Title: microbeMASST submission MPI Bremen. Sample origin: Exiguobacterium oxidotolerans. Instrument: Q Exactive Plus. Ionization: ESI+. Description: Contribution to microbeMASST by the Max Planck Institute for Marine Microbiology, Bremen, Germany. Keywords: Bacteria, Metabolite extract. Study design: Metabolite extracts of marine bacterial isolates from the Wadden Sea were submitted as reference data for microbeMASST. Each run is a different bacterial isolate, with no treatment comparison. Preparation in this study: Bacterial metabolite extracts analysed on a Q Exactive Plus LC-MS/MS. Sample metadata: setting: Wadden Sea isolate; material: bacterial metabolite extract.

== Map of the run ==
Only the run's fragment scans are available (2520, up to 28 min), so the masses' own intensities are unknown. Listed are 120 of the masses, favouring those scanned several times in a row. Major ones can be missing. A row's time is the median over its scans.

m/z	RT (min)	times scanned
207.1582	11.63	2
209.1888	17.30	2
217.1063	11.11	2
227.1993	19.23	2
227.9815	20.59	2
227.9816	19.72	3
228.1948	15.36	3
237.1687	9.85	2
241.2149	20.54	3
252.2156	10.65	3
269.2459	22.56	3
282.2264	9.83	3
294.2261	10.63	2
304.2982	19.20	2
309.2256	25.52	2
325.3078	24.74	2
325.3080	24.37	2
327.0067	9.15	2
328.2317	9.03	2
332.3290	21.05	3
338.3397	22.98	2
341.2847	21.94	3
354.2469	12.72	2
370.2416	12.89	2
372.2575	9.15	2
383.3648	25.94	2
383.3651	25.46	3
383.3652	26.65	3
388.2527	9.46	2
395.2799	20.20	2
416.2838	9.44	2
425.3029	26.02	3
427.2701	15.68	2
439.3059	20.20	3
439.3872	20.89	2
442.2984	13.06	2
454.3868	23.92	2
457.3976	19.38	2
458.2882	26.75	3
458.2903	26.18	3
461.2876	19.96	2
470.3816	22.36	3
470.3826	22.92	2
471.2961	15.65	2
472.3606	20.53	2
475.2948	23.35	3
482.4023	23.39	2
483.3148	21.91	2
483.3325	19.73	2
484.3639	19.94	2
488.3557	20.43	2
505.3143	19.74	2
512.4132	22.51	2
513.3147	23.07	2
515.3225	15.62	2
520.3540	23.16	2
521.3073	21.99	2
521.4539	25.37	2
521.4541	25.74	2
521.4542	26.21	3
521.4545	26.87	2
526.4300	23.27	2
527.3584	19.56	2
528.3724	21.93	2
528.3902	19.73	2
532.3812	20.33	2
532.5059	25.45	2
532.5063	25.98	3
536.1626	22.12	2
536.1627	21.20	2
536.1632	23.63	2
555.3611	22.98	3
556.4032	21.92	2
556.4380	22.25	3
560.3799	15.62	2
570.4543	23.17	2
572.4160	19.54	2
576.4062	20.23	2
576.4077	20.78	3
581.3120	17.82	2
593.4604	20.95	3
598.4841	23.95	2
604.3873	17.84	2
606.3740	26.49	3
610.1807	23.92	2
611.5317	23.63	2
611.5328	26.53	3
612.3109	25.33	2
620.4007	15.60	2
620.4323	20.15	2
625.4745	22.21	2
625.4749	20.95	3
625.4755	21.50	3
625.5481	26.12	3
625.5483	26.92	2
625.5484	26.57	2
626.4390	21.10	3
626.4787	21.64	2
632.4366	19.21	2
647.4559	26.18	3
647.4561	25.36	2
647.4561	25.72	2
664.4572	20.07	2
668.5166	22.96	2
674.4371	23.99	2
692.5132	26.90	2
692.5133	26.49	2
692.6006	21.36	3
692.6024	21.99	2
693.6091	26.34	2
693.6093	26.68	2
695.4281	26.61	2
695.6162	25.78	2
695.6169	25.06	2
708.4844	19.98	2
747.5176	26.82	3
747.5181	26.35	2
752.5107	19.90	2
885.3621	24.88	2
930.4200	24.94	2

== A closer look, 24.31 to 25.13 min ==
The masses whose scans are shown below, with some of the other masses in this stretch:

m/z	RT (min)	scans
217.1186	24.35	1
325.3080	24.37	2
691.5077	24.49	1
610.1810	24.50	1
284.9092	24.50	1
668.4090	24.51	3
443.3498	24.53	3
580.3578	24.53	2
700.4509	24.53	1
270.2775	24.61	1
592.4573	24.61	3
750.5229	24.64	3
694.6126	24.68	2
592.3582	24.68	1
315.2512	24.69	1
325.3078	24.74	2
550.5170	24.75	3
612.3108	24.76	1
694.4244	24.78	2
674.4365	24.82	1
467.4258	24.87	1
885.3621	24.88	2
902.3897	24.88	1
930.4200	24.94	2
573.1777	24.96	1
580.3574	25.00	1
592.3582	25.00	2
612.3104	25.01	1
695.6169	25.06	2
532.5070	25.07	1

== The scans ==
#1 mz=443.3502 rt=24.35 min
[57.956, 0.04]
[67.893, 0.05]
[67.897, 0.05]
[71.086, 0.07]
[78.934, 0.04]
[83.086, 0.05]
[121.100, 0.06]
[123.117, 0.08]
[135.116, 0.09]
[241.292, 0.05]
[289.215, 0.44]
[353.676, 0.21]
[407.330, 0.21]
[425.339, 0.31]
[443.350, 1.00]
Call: C29H47O3+; most likely C29H46O3 as [M+H]+. No structure assigned.
Ranked candidates for C29H46O3 [M+H]+: CC1(CO)CCC2(C)CCC3C(=CC(=O)C4C3(C)CCC3C(C)(C)C(O)CCC34C)C2C1: 10%; none of these: 90%
Peak formulas, by exact mass: 71.086 = C5H11+; 83.086 = C6H11+; 121.100 = C9H13+; 123.117 = C9H15+; 135.116 = C10H15+; 289.215 = C19H29O2+; 407.330 = C29H43O+; 443.350 = C29H47O3+ precursor

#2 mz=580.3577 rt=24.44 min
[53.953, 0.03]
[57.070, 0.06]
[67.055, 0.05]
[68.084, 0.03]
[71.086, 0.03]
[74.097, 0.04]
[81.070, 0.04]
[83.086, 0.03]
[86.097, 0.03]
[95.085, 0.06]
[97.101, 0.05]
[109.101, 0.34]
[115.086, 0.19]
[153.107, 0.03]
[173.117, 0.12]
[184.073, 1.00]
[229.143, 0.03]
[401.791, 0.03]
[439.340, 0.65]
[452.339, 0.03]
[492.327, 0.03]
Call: Ion formula C28H55NO9P+; adduct and structure open. Likely class: Glycerophospholipids.
Peak formulas, by exact mass: 57.070 = C4H9+; 67.055 = C5H7+; 74.097 = C4H12N+; 95.085 = C7H11+; 97.101 = C7H13+; 109.101 = C8H13+; 173.117 = C9H17O3+; 184.073 = C5H15NO4P+; 439.340 = C26H47O5+

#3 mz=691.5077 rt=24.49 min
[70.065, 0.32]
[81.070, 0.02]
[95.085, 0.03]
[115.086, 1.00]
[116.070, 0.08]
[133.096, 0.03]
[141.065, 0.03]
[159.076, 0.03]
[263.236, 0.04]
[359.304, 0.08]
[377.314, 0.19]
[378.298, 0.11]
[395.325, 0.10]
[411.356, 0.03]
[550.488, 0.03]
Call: Small ions: 116.070 C5H10NO2+, 115.086 C5H11N2O+, 70.065 C4H8N+. Commonly read as 70.065 (proline immonium), though other structures fit. Formula candidates: C37H67N6O6+ 0.13.

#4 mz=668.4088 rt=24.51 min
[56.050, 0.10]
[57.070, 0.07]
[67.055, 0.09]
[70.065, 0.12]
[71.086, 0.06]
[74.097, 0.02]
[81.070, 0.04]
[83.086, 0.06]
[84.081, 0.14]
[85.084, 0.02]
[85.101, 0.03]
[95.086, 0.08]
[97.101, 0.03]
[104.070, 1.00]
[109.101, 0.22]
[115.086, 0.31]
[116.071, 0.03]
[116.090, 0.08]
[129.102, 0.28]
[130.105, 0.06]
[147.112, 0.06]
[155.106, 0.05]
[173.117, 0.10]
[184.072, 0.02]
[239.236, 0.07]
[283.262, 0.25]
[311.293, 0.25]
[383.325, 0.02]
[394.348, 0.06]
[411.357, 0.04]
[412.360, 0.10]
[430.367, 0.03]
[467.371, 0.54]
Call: Small ions: 173.117 C9H17O3+, 155.106 C9H15O2+, 147.112 C6H15N2O2+, 129.102 C6H13N2O+, 115.086 C5H11N2O+, 109.101 C8H13+, 104.070 C4H10NO2+, 95.086 C7H11+, 84.081 C5H10N+, 83.086 C6H11+, 71.086 C5H11+, 70.065 C4H8N+, 67.055 C5H7+, 57.070 C4H9+. Formula candidates: C34H58N3O10+ 0.13.

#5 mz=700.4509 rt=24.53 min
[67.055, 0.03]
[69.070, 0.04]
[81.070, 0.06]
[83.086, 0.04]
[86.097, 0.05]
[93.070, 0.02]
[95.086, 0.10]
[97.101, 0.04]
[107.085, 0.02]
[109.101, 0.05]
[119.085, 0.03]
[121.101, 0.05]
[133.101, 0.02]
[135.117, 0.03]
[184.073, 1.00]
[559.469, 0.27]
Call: Likely the lipid PS O-31:4 (C37H66NO9P, [M+H]+).
Peak formulas, by exact mass: 69.070 = C5H9+; 81.070 = C6H9+; 86.097 = C5H12N+; 95.086 = C7H11+; 109.101 = C8H13+; 121.101 = C9H13+; 184.073 = C5H15NO4P+; 559.469 = C36H63O4+

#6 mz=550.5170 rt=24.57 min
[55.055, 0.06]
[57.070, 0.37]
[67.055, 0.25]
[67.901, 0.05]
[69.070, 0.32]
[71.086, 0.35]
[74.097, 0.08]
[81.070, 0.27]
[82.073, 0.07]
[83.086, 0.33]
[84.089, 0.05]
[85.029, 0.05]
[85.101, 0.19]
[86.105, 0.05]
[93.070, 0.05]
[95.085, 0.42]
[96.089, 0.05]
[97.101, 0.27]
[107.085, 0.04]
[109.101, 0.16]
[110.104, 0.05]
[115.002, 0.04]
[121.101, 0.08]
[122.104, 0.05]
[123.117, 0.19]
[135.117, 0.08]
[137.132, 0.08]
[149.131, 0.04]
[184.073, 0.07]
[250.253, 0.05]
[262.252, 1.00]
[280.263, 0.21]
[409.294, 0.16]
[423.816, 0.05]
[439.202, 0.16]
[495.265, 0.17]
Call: Likely the lipid Cer 35:2;O2 (C35H67NO3, [M+H]+).
Peak formulas, by exact mass: 55.055 = C4H7+; 57.070 = C4H9+; 67.055 = C5H7+; 69.070 = C5H9+; 71.086 = C5H11+; 74.097 = C4H12N+; 81.070 = C6H9+; 83.086 = C6H11+; 85.029 = C4H5O2+; 85.101 = C6H13+; 93.070 = C7H9+; 95.085 = C7H11+; 97.101 = C7H13+; 107.085 = C8H11+; 109.101 = C8H13+; 121.101 = C9H13+; 123.117 = C9H15+; 135.117 = C10H15+; 137.132 = C10H17+; 149.131 = C11H17+; 250.253 = C17H32N+; 262.252 = C18H32N+; 280.263 = C18H34NO+

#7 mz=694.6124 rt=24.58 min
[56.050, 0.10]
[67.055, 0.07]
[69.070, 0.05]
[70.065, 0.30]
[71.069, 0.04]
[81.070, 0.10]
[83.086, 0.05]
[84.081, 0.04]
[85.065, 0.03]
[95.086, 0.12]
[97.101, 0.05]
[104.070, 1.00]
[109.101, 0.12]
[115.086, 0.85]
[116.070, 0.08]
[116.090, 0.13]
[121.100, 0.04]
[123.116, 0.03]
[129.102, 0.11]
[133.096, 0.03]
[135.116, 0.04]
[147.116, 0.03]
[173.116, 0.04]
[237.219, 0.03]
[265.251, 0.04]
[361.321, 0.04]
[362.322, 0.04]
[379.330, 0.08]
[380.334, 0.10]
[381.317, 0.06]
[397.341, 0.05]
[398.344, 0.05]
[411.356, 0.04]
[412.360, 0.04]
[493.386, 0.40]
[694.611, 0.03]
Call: C42H81N2O5+; most likely C42H80N2O5 as [M+H]+. No structure assigned. What was isolated is the M+1 isotope of that ion.

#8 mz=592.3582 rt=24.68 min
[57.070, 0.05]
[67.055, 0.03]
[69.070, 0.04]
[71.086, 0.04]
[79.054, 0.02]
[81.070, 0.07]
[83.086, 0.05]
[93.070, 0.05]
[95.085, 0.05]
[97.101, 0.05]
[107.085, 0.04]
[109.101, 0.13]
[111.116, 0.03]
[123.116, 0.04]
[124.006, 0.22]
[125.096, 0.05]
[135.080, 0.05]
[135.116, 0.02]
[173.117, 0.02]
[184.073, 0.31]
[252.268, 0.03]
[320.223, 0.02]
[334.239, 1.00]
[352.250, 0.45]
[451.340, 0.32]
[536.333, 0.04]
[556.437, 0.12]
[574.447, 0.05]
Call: Ion formula probably C29H55NO9P+. This scan alone may not settle the call.

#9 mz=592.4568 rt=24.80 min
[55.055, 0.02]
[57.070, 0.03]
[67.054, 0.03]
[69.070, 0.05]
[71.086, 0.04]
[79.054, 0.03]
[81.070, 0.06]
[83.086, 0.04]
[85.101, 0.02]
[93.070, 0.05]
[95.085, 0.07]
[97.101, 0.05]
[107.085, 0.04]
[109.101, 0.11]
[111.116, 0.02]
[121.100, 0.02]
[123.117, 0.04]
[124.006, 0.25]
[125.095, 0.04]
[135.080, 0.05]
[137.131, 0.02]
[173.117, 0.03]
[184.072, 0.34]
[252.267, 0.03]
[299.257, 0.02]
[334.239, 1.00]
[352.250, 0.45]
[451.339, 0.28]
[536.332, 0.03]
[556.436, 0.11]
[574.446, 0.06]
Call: Small ions: 109.101 C8H13+, 97.101 C7H13+, 95.085 C7H11+, 93.070 C7H9+, 81.070 C6H9+.

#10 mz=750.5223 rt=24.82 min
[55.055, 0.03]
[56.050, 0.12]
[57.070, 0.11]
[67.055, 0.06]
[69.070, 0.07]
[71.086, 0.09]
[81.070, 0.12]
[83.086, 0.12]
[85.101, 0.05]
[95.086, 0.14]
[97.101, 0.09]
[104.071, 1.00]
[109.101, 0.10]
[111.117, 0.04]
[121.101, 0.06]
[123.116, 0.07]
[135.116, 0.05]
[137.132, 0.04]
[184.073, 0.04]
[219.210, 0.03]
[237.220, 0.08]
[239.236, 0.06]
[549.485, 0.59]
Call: Tentatively the lipid PS 33:0 (C39H76NO10P, [M+H]+).
Peak formulas, by exact mass: 56.050 = C3H6N+; 57.070 = C4H9+; 67.055 = C5H7+; 69.070 = C5H9+; 71.086 = C5H11+; 81.070 = C6H9+; 83.086 = C6H11+; 85.101 = C6H13+; 95.086 = C7H11+; 97.101 = C7H13+; 104.071 = C4H10NO2+; 109.101 = C8H13+; 121.101 = C9H13+; 123.116 = C9H15+; 135.116 = C10H15+; 137.132 = C10H17+; 184.073 = C5H15NO4P+; 237.220 = C16H29O+; 239.236 = C16H31O+; 549.485 = C35H65O4+

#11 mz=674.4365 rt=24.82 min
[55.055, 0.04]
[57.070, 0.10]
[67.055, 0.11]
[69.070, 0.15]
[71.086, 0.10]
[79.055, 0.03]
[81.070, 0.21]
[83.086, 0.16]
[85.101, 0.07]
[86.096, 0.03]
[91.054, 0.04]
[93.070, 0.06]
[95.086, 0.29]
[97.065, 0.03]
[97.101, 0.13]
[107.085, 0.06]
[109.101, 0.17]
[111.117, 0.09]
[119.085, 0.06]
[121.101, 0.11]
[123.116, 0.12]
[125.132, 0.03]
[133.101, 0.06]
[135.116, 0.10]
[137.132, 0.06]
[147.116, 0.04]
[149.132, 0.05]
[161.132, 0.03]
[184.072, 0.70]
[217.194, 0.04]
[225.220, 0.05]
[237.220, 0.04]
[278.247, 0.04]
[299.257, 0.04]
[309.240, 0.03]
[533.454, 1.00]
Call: Small ions: 137.132 C10H17+, 135.116 C10H15+, 133.101 C10H13+, 123.116 C9H15+, 121.101 C9H13+, 119.085 C9H11+, 111.117 C8H15+, 109.101 C8H13+, 107.085 C8H11+, 97.101 C7H13+, 95.086 C7H11+, 93.070 C7H9+, 85.101 C6H13+, 83.086 C6H11+, 81.070 C6H9+, 71.086 C5H11+, 69.070 C5H9+, 67.055 C5H7+. Formula candidates: C35H65NO9P+ 0.28.

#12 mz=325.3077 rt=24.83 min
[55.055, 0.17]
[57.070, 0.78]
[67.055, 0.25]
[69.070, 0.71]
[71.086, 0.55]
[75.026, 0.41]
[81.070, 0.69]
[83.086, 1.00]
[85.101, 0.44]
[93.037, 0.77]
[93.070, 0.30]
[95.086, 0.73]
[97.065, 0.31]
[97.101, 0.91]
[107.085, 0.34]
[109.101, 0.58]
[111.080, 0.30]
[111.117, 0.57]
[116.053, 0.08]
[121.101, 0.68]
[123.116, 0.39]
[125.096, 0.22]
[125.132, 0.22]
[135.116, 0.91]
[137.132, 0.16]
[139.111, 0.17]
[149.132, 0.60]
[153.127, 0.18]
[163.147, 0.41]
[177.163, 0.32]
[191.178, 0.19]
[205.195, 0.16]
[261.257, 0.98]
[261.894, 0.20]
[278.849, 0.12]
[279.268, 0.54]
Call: [M+H-H2O]+ of C21H42O3; a weak lead is methyl 7-hydroxyicosanoate, CCCCCCCCCCCCCC(O)CCCCCC(=O)OC or something close to it.
Peak formulas, by exact mass: 55.055 = C4H7+; 57.070 = C4H9+; 67.055 = C5H7+; 69.070 = C5H9+; 71.086 = C5H11+; 81.070 = C6H9+; 83.086 = C6H11+; 85.101 = C6H13+; 93.070 = C7H9+; 95.086 = C7H11+; 97.065 = C6H9O+; 97.101 = C7H13+; 107.085 = C8H11+; 109.101 = C8H13+; 111.080 = C7H11O+; 111.117 = C8H15+; 121.101 = C9H13+; 123.116 = C9H15+; 125.096 = C8H13O+; 125.132 = C9H17+; 135.116 = C10H15+; 137.132 = C10H17+; 139.111 = C9H15O+; 149.132 = C11H17+; 153.127 = C10H17O+; 163.147 = C12H19+; 177.163 = C13H21+; 261.257 = C19H33+; 279.268 = C19H35O+

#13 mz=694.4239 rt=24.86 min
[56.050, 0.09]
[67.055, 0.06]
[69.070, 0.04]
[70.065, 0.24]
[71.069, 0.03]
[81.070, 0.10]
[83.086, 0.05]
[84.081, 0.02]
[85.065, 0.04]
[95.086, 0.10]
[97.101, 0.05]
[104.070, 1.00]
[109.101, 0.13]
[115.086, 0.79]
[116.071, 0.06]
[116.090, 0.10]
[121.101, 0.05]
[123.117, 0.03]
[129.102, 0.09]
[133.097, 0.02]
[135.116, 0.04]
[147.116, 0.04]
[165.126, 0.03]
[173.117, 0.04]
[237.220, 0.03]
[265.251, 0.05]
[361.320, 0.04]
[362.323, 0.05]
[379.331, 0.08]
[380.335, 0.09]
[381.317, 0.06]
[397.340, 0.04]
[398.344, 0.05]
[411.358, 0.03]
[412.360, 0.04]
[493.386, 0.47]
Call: Small ions: 129.102 C6H13N2O+, 116.071 C5H10NO2+, 115.086 C5H11N2O+, 109.101 C8H13+, 104.070 C4H10NO2+, 95.086 C7H11+, 81.070 C6H9+, 70.065 C4H8N+, 67.055 C5H7+. Commonly read as 70.065 (proline immonium), though other structures fit.

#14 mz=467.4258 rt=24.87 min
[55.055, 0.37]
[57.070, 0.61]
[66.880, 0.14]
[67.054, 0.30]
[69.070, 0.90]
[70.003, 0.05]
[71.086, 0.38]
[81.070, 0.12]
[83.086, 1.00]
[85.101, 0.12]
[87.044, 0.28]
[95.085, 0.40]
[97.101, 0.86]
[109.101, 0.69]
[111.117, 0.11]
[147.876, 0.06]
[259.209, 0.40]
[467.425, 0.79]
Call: Small ions: 111.117 C8H15+, 109.101 C8H13+, 97.101 C7H13+, 95.085 C7H11+, 87.044 C4H7O2+, 85.101 C6H13+, 83.086 C6H11+, 81.070 C6H9+, 71.086 C5H11+, 69.070 C5H9+, 67.054 C5H7+, 55.055 C4H7+. Formula candidates: C30H59OS+ 0.40.

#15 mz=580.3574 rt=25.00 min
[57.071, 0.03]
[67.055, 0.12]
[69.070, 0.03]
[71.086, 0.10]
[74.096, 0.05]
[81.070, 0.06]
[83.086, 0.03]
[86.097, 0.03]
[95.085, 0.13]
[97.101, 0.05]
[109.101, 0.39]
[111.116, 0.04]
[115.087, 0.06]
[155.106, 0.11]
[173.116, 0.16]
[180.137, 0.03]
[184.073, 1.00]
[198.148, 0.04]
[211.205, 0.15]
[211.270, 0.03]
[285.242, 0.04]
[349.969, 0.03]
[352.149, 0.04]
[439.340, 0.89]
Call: Ion formula C28H55NO9P+; adduct and structure open.
Peak formulas, by exact mass: 67.055 = C5H7+; 71.086 = C5H11+; 74.096 = C4H12N+; 81.070 = C6H9+; 95.085 = C7H11+; 97.101 = C7H13+; 109.101 = C8H13+; 155.106 = C9H15O2+; 173.116 = C9H17O3+; 184.073 = C5H15NO4P+; 198.148 = C11H20NO2+; 211.205 = C14H27O+; 285.242 = C17H33O3+; 439.340 = C26H47O5+

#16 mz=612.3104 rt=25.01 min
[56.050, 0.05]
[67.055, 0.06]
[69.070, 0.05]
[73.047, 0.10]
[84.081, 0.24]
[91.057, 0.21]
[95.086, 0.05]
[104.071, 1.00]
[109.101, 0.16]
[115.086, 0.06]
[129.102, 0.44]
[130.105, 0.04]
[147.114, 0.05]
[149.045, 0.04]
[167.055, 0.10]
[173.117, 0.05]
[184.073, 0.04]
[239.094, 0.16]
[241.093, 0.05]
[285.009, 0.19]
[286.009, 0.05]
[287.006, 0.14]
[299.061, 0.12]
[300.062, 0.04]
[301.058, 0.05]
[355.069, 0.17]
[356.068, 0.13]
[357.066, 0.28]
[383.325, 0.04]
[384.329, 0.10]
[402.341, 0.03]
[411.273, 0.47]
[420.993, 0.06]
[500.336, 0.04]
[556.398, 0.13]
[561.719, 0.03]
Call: Small ions: 173.117 C9H17O3+, 129.102 C6H13N2O+, 115.086 C5H11N2O+, 109.101 C8H13+, 104.071 C4H10NO2+, 95.086 C7H11+, 84.081 C5H10N+, 67.055 C5H7+. Commonly read as 84.081 (lysine or pipecolate immonium), though other structures fit.

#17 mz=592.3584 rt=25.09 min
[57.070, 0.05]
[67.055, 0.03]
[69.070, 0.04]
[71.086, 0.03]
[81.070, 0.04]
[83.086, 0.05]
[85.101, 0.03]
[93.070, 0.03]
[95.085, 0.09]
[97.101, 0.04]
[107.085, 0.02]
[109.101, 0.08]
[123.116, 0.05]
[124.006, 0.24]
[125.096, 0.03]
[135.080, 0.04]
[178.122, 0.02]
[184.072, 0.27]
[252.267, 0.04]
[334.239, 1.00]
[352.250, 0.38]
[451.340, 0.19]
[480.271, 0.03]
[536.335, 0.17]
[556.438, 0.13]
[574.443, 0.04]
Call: Ion formula probably C29H55NO9P+. This scan alone may not settle the call.

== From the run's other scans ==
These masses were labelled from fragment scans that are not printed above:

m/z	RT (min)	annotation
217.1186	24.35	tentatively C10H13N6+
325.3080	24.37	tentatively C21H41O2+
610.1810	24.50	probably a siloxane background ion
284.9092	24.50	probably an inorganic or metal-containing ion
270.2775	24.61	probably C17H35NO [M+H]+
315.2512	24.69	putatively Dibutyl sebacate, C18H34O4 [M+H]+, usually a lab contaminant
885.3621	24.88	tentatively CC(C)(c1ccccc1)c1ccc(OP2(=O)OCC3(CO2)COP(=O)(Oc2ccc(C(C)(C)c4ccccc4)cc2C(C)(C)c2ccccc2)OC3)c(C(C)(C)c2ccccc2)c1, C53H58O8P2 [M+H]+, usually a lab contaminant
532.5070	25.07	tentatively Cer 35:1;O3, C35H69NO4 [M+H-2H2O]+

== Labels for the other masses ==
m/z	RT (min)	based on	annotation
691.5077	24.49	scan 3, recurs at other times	unknown (perhaps background, or a peak's tail)
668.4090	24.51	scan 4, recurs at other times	unknown (perhaps background, or a peak's tail)
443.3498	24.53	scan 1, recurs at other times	probably C29H46O3 [M+H]+ (perhaps background, or a peak's tail)
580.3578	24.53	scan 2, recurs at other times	C28H55NO9P+ (perhaps background, or a peak's tail)
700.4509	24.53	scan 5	likely PS O-31:4, C37H66NO9P [M+H]+
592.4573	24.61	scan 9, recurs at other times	unknown (perhaps background, or a peak's tail)
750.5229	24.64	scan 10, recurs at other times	tentatively PS 33:0, C39H76NO10P [M+H]+ (perhaps background, or a peak's tail)
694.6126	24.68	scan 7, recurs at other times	perhaps an isotope peak of C42H81N2O5+ (perhaps background, or a peak's tail)
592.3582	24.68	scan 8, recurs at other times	tentatively C29H55NO9P+ (perhaps background, or a peak's tail)
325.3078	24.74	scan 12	tentatively methyl 7-hydroxyicosanoate or an isomer, C21H42O3 [M+H-H2O]+
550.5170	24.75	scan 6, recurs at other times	likely Cer 35:2;O2, C35H67NO3 [M+H]+ (perhaps background, or a peak's tail)
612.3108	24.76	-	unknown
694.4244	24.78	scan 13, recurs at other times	unknown (perhaps background, or a peak's tail)
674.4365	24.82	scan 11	unknown
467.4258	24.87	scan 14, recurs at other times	unknown (perhaps background, or a peak's tail)
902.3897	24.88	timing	probably [M+NH4]+ of the molecule that gives 885.3621 (C53H58O8P2), usually a lab contaminant
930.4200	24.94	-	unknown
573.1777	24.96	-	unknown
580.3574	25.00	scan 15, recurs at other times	C28H55NO9P+ (perhaps background, or a peak's tail)
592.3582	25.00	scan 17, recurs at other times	tentatively C29H55NO9P+ (perhaps background, or a peak's tail)
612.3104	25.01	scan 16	unknown
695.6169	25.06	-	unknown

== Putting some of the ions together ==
- At 24.88 min, 2 masses probably come from one molecule, tentatively CC(C)(c1ccccc1)c1ccc(OP2(=O)OCC3(CO2)COP(=O)(Oc2ccc(C(C)(C)c4ccccc4)cc2C(C)(C)c2ccccc2)OC3)c(C(C)(C)c2ccccc2)c1 (C53H58O8P2), usually a lab contaminant: 885.3621 [M+H]+ and 902.3897 [M+NH4]+.